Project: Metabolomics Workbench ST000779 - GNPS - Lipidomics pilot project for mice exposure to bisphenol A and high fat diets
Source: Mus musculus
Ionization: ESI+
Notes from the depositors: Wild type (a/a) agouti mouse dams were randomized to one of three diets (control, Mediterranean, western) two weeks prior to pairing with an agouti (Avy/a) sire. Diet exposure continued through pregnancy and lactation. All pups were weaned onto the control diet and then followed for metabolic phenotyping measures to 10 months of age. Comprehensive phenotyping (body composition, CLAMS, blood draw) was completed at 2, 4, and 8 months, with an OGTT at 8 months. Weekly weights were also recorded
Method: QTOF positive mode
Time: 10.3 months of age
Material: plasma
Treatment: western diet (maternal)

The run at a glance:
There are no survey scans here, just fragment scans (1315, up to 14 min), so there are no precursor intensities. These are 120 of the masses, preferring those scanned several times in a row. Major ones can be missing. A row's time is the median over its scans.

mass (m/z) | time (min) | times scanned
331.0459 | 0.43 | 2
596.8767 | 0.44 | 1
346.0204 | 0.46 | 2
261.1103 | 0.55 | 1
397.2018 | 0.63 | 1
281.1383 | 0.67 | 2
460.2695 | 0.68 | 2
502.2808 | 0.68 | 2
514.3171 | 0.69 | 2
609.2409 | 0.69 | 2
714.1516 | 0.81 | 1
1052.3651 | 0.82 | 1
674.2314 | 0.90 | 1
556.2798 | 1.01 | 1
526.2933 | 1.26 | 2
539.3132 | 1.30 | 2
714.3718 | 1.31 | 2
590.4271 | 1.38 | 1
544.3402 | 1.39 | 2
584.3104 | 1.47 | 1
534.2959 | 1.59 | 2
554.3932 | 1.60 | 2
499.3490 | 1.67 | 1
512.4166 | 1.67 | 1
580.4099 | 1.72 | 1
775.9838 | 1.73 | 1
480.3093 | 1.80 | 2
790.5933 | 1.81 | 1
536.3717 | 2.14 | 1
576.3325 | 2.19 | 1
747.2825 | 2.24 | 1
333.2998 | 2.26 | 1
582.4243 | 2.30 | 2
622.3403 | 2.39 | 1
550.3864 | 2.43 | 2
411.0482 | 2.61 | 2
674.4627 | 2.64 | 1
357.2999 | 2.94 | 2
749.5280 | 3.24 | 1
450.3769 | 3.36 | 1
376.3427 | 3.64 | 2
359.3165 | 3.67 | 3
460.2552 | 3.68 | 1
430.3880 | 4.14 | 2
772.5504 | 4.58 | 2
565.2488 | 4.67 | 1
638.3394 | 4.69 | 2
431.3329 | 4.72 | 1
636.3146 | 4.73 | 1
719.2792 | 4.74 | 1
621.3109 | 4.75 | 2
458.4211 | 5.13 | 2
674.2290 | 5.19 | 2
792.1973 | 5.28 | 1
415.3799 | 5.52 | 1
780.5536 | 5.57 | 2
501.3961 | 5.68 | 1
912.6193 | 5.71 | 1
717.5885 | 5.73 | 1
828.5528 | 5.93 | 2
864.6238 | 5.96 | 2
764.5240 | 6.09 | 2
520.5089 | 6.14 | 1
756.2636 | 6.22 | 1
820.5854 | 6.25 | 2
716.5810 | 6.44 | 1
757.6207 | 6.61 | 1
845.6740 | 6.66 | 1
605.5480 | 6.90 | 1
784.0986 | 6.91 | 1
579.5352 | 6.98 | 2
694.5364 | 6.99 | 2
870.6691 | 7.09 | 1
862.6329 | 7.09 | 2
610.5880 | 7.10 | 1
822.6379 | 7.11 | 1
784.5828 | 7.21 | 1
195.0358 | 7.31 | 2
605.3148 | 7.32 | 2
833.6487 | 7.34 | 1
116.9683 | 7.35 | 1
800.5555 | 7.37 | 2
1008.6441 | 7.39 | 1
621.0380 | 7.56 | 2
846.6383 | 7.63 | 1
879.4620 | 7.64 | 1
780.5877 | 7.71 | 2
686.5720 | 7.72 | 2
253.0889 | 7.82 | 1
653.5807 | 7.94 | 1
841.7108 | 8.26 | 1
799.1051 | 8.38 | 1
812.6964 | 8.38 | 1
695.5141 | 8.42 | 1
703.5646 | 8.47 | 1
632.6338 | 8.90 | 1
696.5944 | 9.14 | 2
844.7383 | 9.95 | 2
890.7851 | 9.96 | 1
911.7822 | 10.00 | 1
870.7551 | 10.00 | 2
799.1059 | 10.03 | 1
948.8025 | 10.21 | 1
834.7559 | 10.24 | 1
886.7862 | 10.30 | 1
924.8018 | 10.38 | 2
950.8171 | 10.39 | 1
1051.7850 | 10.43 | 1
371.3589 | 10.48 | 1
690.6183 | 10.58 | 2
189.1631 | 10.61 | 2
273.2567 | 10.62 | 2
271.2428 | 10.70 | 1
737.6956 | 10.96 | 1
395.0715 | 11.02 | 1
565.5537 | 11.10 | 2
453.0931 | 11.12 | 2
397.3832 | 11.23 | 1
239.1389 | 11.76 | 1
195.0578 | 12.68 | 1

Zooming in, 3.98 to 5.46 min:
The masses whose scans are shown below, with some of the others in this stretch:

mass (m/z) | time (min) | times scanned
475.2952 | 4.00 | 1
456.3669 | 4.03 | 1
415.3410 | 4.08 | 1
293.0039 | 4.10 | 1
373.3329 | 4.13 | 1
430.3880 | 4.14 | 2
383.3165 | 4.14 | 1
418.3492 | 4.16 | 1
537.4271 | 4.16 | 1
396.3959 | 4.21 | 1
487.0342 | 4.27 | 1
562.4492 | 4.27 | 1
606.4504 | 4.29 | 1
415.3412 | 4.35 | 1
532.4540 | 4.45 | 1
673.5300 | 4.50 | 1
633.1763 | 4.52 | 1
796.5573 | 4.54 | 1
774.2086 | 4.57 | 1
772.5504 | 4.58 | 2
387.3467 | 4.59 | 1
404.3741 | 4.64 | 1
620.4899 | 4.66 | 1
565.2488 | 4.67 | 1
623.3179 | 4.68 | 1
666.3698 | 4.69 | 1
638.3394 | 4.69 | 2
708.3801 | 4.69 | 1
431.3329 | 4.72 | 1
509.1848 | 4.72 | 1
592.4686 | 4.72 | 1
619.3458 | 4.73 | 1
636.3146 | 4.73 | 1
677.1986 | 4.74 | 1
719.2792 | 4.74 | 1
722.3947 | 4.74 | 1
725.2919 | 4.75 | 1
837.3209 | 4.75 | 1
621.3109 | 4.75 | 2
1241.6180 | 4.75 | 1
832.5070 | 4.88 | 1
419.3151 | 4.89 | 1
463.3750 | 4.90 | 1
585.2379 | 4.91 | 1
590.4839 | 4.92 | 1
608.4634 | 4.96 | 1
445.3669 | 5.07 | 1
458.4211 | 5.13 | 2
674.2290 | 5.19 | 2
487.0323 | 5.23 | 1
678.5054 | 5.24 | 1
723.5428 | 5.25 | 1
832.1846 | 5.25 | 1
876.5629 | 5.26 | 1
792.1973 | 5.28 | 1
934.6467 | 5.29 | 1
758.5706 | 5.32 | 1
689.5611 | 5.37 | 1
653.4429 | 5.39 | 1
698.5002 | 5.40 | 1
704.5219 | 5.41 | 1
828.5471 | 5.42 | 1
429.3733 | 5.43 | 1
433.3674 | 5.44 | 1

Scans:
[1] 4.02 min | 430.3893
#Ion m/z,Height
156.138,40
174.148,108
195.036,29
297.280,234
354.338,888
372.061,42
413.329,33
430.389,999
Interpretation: Tentative composition C25H52NO4+. (p = 0.84).
Peaks:
  156.138: C9H18NO+
  174.148: C9H20NO2+
  297.280: C19H37O2+
  354.338: C22H44NO2+ (C3H8O2 lost)
  430.389: C25H52NO4+ (precursor)

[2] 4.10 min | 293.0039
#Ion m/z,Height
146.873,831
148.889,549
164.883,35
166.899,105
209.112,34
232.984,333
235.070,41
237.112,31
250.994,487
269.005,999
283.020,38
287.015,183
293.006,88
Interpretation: Mass differences fit C2H2O to 250.994, C2H4O2 to 232.984. No confident formula. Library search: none.

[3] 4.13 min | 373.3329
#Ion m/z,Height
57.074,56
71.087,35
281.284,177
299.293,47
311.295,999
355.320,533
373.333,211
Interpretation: C22H45O4+; most likely C22H44O4 as [M+H]+. No structure assigned. (p = 0.96). Likely class: Glycerolipids.
Peaks:
  281.284: C19H37O+ (C3H8O3 lost)
  311.295: C20H39O2+ (C2H6O2 lost)
  355.320: C22H43O3+ (H2O lost)
  373.333: C22H45O4+ (precursor)

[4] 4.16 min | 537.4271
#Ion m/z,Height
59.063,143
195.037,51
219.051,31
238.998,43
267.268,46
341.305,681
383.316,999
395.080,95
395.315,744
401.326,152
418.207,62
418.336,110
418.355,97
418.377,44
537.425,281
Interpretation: Candidate ion formulas, none certain: C31H57N2O5+, score 0.39. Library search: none.

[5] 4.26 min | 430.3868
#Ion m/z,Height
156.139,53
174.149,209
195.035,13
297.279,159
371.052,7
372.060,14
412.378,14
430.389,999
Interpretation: C25H52NO4+; most likely C25H51NO4 as [M+H]+. No structure assigned. (p = 0.98). Likely class: Fatty Acyls.
Peaks:
  156.139: C9H18NO+
  174.149: C9H20NO2+
  297.279: C19H37O2+
  412.378: C25H50NO3+ (H2O lost)
  430.389: C25H52NO4+ (precursor)
Possible structures for C25H51NO4 [M+H]+ (probability):
  CCCCCCCCCCCCCCCC(=O)OC(C)CN(CC(C)O)CC(C)O (in silico): 0.17
  none of these: 0.83

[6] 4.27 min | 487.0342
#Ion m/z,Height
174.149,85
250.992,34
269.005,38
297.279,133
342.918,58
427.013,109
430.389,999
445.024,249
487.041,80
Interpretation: Mass differences fit C2H2O to 445.024, C2H4O2 to 427.013. No confident formula. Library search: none.

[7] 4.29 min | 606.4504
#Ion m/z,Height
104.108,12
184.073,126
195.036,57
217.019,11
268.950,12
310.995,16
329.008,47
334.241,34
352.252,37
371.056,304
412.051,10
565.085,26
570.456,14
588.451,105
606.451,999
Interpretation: Level 3: LPC 24:1 | C32H64NO7P | [M+H]+.
Peaks:
  184.073: C5H15NO4P+
  606.451: C32H65NO7P+ (precursor)

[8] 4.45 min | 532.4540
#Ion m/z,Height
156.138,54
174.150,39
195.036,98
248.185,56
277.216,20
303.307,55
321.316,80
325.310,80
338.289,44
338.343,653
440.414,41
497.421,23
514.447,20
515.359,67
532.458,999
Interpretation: By mass alone: 174.150 C9H20NO2+. Candidate ion formulas, none certain: C37H58NO+, score 0.33; C34H62NOS+, score 0.20. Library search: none.

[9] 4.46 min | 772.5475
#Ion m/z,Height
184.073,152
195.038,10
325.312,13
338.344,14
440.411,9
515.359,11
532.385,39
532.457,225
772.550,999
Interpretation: A weak lead: PC 34:3;O, C42H78NO9P, [M+H]+. (p = 0.59).
Peaks:
  184.073: C5H15NO4P+
  325.312: C21H41O2+
  338.344: C22H44NO+
  440.411: C27H54NO3+
  532.457: C30H62NO6+
  772.550: C42H79NO9P+ (precursor)

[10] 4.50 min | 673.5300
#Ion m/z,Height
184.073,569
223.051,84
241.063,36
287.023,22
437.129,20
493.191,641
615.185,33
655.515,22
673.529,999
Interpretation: SM 32:2;O2, C37H73N2O6P, [M+H]+; sphingomyelin by its class-specific fragments. Sum composition; the individual chains are not resolved.
Peaks:
  184.073: C5H15NO4P+
  241.063: C11H14O4P+
  673.529: C37H74N2O6P+ (precursor)

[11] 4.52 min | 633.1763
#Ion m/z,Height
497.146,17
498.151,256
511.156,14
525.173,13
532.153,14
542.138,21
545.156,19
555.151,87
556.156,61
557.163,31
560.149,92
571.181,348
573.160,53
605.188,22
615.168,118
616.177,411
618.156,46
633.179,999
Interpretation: Mass differences fit H2O to 615.168. Candidate ion formulas, none certain: C28H34NaO15+, score 0.35. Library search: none.

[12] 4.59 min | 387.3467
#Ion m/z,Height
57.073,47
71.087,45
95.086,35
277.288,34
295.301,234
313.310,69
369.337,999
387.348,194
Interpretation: Likely the lipid MG 20:0 (C23H46O4, [M+H]+). (p = 0.89).
Peaks:
  295.301: C20H39O+ (C3H8O3 lost)
  313.310: C20H41O2+ (C3H6O2 lost)
  369.337: C23H45O3+ (H2O lost)
  387.348: C23H47O4+ (precursor)

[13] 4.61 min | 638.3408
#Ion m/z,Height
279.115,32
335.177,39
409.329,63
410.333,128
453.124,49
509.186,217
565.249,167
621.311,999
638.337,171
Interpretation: Tentative composition C33H54NO7P2+. (p = 0.59).
Peaks:
  453.124: C21H27O7P2+
  509.186: C25H35O7P2+
  565.249: C29H43O7P2+ (C4H11N lost)
  621.311: C33H51O7P2+ (NH3 lost)
  638.337: C33H54NO7P2+ (precursor)
Possible structures for C33H50O7P2 [M+NH4]+ (probability):
  CC(C)(C)c1ccc(OP2OCC3(CO2)COP(=O)(Oc2ccc(C(C)(C)C)cc2C(C)(C)C)OC3)c(C(C)(C)C)c1: 0.39
  none of these: 0.61

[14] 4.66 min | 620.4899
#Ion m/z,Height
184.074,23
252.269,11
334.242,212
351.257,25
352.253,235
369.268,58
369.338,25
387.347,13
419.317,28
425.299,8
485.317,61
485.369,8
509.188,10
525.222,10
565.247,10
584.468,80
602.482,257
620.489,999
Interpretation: Mass differences fit H2O to 602.482, 2 H2O to 584.468. No confident formula. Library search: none.

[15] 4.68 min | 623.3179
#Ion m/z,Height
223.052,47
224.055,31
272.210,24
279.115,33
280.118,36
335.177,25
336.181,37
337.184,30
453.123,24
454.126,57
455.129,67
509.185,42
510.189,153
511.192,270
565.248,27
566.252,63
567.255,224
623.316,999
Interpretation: Tentative composition C33H51O7P2+. The selected precursor is its M+2 isotope peak.

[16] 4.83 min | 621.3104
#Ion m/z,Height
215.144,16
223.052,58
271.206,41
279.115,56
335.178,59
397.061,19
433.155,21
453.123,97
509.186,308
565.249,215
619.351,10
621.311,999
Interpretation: C33H51O7P2+; most likely C33H50O7P2 as [M+H]+. No structure assigned. (p = 0.94). Likely class: Benzene and substituted derivatives.
Peaks:
  215.144: C15H19O+
  223.052: C11H12O3P+
  271.206: C19H27O+
  279.115: C15H20O3P+
  397.061: C17H19O7P2+
  433.155: C19H31O7P2+
  453.123: C21H27O7P2+
  509.186: C25H35O7P2+
  565.249: C29H43O7P2+ (C4H8 lost)
  621.311: C33H51O7P2+ (precursor)

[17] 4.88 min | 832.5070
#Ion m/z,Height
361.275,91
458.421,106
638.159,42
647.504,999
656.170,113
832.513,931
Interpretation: C46H75NO10P+; most likely C46H74NO10P as [M+H]+. No structure assigned. (p = 0.97). Likely class: Glycerophospholipids.
Peaks:
  361.275: C23H37O3+
  458.421: C27H56NO4+
  832.513: C46H75NO10P+ (precursor)

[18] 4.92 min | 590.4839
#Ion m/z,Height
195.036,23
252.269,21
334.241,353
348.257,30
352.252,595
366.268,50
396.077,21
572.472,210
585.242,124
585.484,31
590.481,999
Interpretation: C33H68NO5S+; most likely C33H67NO5S as [M+H]+. No structure assigned. (p = 0.94).
Peaks:
  334.241: C17H36NO3S+
  348.257: C18H38NO3S+
  352.252: C17H38NO4S+
  366.268: C18H40NO4S+
  572.472: C33H66NO4S+ (H2O lost)
  590.481: C33H68NO5S+ (precursor)
Possible structures for C33H67NO5S [M+H]+ (probability):
  2-(hexadecanoylamino)-3-hydroxyheptadecane-1-sulfonic acid, CCCCCCCCCCCCCCCC(=O)NC(CS(=O)(=O)O)C(O)CCCCCCCCCCCCCC: 0.46
  CC(C)CCCCCCCCCCCCC(=O)NC(CS(=O)(=O)O)C(O)CCCCCCCCCCCC(C)C (in silico): 0.04
  none of these: 0.50

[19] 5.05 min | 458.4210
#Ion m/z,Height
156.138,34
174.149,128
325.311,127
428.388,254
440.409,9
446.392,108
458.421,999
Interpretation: Tentative composition C27H56NO4+. (p = 0.65).
Peaks:
  156.138: C9H18NO+
  174.149: C9H20NO2+
  325.311: C21H41O2+
  458.421: C27H56NO4+ (precursor)

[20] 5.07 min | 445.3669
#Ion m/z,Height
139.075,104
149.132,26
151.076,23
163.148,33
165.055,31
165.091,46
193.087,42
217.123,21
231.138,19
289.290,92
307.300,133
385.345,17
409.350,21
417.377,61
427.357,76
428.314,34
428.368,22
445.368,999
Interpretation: The ion is C29H49O3+. (p = 0.98).
Peaks:
  139.075: C8H11O2+
  149.132: C11H17+
  151.076: C9H11O2+
  163.148: C12H19+
  165.055: C9H9O3+
  165.091: C10H13O2+
  193.087: C11H13O3+
  217.123: C14H17O2+
  231.138: C15H19O2+
  289.290: C21H37+
  307.300: C21H39O+
  427.357: C29H47O2+ (H2O lost)
  445.368: C29H49O3+ (precursor)

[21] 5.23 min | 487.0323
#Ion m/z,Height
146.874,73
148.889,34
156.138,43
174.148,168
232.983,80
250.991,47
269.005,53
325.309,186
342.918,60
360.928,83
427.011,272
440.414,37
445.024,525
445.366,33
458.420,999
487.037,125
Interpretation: Mass differences fit C2H2O to 445.024, C2H4O2 to 427.011. No confident formula. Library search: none.

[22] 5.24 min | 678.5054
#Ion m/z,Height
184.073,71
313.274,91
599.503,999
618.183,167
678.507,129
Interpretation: Likely the lipid PC 28:0 (C36H72NO8P, [M+H]+). (p = 0.88).
Peaks:
  184.073: C5H15NO4P+
  313.274: C19H37O3+
  678.507: C36H73NO8P+ (precursor)

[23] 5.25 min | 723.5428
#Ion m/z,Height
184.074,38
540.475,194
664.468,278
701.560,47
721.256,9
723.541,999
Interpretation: C39H77N2NaO6P+; most likely C39H77N2O6P as [M+Na]+. No structure assigned. (p = 0.83). Likely class: Sphingolipids.
Peaks:
  540.475: C34H63NNaO2+
  664.468: C36H68NNaO6P+ (C3H9N lost)
  723.541: C39H77N2NaO6P+ (precursor)

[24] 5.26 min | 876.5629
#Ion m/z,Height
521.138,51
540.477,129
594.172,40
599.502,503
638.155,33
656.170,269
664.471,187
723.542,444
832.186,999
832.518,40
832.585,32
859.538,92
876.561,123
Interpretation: [M+NH4]+ of PI 36:4, C45H79O13P (rule-based lipid annotation).
Peaks:
  540.477: C36H62NO2+
  599.502: C39H67O4+
  664.471: C38H67NO6P+
  723.542: C42H75O9+
  859.538: C45H80O13P+ (NH3 lost)
  876.561: C45H83NO13P+ (precursor)

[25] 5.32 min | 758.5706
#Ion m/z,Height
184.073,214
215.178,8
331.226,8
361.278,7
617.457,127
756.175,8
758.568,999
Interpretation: Lipid: PC 34:2 (C42H80NO8P, [M+H]+).
Peaks:
  184.073: C5H15NO4P+
  617.457: C34H66O7P+
  758.568: C42H81NO8P+ (precursor)

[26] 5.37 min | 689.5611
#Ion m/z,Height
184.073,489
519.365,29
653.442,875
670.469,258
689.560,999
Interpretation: SM 33:1;O2, C38H77N2O6P, [M+H]+; sphingomyelin by its class-specific fragments. Only the total of carbons and double bonds is known.
Peaks:
  184.073: C5H15NO4P+
  689.560: C38H78N2O6P+ (precursor)

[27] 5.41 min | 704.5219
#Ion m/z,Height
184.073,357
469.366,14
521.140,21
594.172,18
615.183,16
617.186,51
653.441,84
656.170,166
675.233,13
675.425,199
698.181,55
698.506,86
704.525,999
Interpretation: Lipid: PC 30:1 (C38H74NO8P, [M+H]+). Sum composition; the individual chains are not resolved.
Peaks:
  184.073: C5H15NO4P+
  704.525: C38H75NO8P+ (precursor)

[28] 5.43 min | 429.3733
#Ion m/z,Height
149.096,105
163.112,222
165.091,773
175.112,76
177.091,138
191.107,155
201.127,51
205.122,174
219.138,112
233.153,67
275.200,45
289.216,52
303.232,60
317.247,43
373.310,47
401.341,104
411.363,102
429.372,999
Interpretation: The ion is C29H49O2+. (p = 0.99). Likely class: Prenol lipids.
Peaks:
  149.096: C10H13O+
  163.112: C11H15O+
  165.091: C10H13O2+
  175.112: C12H15O+
  177.091: C11H13O2+
  191.107: C12H15O2+
  201.127: C14H17O+
  205.122: C13H17O2+
  219.138: C14H19O2+
  233.153: C15H21O2+
  275.200: C18H27O2+
  289.216: C19H29O2+
  303.232: C20H31O2+
  317.247: C21H33O2+
  373.310: C25H41O2+ (C4H8 lost)
  401.341: C27H45O2+ (C2H4 lost)
  411.363: C29H47O+ (H2O lost)
  429.372: C29H49O2+ (precursor)

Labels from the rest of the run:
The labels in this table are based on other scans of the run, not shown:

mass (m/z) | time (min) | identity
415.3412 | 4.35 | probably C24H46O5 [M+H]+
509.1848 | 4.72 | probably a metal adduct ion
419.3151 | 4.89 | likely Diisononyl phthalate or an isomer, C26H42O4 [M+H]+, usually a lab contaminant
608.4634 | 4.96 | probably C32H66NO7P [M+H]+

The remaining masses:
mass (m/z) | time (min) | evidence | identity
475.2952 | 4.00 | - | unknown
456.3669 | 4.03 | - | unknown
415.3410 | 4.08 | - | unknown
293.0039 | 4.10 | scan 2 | unknown
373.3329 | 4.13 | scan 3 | probably C22H44O4 [M+H]+
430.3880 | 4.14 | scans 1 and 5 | probably C25H51NO4 [M+H]+
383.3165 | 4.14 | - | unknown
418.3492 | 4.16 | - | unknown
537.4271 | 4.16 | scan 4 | unknown
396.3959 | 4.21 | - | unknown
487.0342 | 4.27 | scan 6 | unknown
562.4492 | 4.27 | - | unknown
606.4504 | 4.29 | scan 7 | LPC 24:1, C32H64NO7P [M+H]+
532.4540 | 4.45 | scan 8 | unknown
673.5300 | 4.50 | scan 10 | SM 32:2;O2, C37H73N2O6P [M+H]+
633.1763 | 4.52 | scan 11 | unknown
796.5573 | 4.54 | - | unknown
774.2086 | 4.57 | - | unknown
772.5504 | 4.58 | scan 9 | tentatively PC 34:3;O, C42H78NO9P [M+H]+
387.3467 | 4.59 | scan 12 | likely MG 20:0, C23H46O4 [M+H]+
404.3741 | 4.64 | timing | probably [M+NH4]+ of the molecule that gives 387.3467 (likely MG 20:0)
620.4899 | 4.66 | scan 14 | unknown
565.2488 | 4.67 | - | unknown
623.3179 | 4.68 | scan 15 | perhaps an isotope peak of C33H51O7P2+
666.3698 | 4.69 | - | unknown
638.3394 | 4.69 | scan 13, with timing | probably [M+NH4]+ of the molecule that gives 621.3109 (C33H50O7P2)
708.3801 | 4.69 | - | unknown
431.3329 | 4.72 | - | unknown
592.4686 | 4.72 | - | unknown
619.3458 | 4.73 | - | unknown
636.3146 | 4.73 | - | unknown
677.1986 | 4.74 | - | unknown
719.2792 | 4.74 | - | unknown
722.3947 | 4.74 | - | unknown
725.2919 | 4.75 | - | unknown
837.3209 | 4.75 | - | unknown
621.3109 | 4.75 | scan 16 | probably C33H50O7P2 [M+H]+
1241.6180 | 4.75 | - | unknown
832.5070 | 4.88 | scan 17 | probably C46H74NO10P [M+H]+
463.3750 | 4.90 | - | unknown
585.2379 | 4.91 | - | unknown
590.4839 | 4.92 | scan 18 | probably C33H67NO5S [M+H]+
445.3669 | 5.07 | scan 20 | C29H49O3+
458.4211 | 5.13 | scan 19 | tentatively C27H56NO4+
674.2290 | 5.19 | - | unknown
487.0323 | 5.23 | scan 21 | unknown
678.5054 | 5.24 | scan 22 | likely PC 28:0, C36H72NO8P [M+H]+
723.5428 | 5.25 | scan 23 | probably C39H77N2O6P [M+Na]+
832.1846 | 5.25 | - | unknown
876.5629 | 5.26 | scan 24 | PI 36:4, C45H79O13P [M+NH4]+
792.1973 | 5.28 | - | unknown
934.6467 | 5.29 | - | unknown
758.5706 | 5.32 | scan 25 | PC 34:2, C42H80NO8P [M+H]+
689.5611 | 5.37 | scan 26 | SM 33:1;O2, C38H77N2O6P [M+H]+
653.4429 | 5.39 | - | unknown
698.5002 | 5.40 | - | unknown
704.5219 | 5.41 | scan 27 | PC 30:1, C38H74NO8P [M+H]+
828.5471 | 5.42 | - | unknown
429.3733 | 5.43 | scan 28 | C29H49O2+
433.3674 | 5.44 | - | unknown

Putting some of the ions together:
- At 4.59 min, 2 masses probably come from one molecule, likely MG 20:0 (C23H46O4): 387.3467 [M+H]+ and 404.3741 [M+NH4]+.
- At 4.75 min, 2 masses probably come from one molecule, C33H50O7P2: 621.3109 [M+H]+ and 638.3394 [M+NH4]+.